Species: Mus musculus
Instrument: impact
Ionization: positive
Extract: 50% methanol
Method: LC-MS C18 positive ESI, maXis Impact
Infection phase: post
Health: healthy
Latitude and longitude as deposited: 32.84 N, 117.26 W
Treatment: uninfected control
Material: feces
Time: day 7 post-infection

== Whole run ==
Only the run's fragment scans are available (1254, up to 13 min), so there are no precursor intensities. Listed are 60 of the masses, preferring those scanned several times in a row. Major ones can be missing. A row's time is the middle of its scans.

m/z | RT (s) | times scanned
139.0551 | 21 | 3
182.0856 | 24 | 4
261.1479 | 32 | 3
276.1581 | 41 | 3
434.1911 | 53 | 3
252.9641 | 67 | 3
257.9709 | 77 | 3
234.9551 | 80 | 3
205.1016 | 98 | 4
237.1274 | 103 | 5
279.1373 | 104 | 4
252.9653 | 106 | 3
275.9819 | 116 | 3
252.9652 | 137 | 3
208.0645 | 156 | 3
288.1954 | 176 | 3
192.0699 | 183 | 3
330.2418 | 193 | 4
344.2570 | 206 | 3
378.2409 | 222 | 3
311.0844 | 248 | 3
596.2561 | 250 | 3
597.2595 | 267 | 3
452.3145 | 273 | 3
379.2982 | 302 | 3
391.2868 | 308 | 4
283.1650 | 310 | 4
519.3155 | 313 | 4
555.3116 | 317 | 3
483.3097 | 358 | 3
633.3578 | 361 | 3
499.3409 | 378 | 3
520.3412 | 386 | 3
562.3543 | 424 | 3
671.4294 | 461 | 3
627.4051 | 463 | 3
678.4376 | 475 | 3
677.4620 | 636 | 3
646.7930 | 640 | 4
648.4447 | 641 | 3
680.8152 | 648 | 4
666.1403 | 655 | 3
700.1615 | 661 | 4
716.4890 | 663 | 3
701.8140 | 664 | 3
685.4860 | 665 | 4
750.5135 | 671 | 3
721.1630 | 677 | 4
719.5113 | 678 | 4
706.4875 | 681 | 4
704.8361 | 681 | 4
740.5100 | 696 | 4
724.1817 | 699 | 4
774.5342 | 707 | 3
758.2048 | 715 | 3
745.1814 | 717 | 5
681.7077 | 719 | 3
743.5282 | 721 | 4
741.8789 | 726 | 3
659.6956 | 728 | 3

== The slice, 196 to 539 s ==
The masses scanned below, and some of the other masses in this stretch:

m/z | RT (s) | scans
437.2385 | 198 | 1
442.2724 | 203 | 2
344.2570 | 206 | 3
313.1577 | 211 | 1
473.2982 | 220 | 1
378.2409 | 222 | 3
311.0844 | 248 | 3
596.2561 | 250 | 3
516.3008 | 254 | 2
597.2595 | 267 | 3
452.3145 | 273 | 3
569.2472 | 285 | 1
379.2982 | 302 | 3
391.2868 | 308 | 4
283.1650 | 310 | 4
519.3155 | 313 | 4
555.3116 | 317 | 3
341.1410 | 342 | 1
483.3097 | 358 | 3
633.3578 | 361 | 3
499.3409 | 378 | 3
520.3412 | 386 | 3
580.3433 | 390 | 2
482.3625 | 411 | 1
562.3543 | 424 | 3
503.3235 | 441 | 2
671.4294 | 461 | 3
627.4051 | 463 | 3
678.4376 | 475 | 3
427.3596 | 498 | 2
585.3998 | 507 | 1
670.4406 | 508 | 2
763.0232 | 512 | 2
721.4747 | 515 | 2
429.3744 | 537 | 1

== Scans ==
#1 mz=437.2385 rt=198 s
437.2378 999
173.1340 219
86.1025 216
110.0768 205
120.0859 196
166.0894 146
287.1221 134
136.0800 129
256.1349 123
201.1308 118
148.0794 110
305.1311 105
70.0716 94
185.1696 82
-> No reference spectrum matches. No confident formula. Fragments with one fitting formula: 173.1340 C13H17+.

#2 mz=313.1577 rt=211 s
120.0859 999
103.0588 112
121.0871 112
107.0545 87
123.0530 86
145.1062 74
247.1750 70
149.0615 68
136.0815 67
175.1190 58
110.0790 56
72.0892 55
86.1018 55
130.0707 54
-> Best ion formula, uncertain: C18H21N2O3+. A better scan would help confirm this. Some main peaks are unassigned, so the spectrum may be mixed.

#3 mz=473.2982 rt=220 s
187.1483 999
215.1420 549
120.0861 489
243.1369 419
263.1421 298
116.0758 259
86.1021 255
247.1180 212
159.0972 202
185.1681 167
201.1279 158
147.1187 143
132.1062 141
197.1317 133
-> Likely formula C22H40N4O7 ([M+H]+, ion C22H41N4O7+). A better scan would help confirm this.

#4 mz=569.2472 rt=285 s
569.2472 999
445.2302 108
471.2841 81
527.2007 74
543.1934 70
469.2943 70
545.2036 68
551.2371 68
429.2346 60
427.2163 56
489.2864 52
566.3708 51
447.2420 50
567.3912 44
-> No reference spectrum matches. No confident formula. Neutral losses: H2O to 551.2371, C3H6 to 527.2007.

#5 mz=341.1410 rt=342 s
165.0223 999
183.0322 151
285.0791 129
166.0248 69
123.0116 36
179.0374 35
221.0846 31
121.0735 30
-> Best ion formula, uncertain: C20H21O5+. A better scan would help confirm this. Some main peaks are unassigned, so the spectrum may be mixed.

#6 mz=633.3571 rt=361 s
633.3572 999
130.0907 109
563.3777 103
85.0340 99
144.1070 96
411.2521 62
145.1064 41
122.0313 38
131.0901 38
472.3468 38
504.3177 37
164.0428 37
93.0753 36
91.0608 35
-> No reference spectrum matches. No confident formula. Neutral losses: C5H7NO3 to 504.3177.

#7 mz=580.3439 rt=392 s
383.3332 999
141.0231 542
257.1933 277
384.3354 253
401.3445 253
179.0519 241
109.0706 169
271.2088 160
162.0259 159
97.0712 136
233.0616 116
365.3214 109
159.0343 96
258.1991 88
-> Best ion formula, uncertain: C30H50N3O6S+. A better scan would help confirm this.
Possible structures for C30H49N3O6S [M+H]+ (probability):
- 0.25 CC(C)=CCCC(C)=CCCC(C)=CCCC(C)=CCNC(CCC(=O)NC(CS)C(=O)NCC(=O)O)C(=O)O
- 0.14 CC(C)=CCCC(C)=CCCC(C)=CCCC(C)=CCSCC(NC(=O)CCC(N)C(=O)O)C(=O)NCC(=O)O
- 0.61 something else

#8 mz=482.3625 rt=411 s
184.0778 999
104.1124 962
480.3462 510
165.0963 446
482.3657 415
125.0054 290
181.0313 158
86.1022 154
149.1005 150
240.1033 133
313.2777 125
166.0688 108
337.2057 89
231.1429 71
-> Ion formula C24H53NO6P+; adduct and structure open. A better scan would help confirm this. Some main peaks are unassigned, so the spectrum may be mixed.

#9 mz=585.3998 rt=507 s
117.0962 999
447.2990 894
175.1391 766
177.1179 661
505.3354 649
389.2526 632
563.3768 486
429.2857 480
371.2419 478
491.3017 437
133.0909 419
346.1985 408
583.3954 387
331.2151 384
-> Best ion formula, uncertain: C30H58NaO9+. The call may need more than this one scan.

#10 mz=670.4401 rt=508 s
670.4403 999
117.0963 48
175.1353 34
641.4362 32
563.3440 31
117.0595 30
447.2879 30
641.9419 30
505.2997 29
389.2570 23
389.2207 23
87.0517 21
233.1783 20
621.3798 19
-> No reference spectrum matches. No confident formula.

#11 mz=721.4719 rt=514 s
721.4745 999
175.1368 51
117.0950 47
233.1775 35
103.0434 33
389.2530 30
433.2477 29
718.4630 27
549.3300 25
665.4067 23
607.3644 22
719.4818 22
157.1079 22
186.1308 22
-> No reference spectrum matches. No confident formula. Neutral losses: C4H8 to 665.4067.

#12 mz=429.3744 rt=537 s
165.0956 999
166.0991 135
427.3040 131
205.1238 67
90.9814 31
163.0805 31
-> Best ion formula, uncertain: C29H49O2+. A better scan would help confirm this. Some main peaks are unassigned, so the spectrum may be mixed.

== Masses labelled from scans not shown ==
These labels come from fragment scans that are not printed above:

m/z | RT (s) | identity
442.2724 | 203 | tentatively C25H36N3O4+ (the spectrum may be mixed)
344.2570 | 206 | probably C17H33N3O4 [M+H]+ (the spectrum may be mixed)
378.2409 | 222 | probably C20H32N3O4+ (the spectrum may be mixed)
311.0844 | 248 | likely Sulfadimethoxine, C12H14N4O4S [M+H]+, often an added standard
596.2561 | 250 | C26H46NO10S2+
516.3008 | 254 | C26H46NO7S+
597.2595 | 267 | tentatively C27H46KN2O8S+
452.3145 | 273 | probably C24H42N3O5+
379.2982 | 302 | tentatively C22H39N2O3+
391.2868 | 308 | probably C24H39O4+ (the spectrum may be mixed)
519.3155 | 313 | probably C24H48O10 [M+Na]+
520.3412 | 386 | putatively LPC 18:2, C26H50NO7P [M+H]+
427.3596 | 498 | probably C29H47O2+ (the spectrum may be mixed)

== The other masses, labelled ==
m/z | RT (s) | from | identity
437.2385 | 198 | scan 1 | unassigned
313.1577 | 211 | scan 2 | tentatively C18H21N2O3+ (the spectrum may be mixed)
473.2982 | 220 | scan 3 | probably C22H40N4O7 [M+H]+
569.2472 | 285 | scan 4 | unassigned
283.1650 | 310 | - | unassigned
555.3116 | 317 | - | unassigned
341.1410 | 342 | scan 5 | tentatively C20H21O5+ (the spectrum may be mixed)
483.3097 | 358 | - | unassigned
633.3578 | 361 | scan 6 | unassigned
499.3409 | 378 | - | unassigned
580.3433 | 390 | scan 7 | tentatively C30H50N3O6S+
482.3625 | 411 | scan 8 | probably C24H53NO6P+ (the spectrum may be mixed)
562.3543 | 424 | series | probably a PEG-type polymer or detergent, one of a series with steps of C2H4O
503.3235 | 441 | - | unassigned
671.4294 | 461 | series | probably a PEG-type polymer or detergent, one of a series with steps of C2H4O
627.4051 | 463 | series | probably a PEG-type polymer or detergent, one of a series with steps of C2H4O
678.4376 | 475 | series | probably a PEG-type polymer or detergent, one of a series with steps of C2H4O
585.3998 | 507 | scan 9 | tentatively C30H58NaO9+
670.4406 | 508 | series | probably a PEG-type polymer or detergent, one of a series with steps of C2H4O
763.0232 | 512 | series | probably a PEG-type polymer or detergent, one of a series with steps of C2H4O
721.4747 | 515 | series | probably a PEG-type polymer or detergent, one of a series with steps of C2H4O
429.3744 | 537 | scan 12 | tentatively C29H49O2+ (the spectrum may be mixed)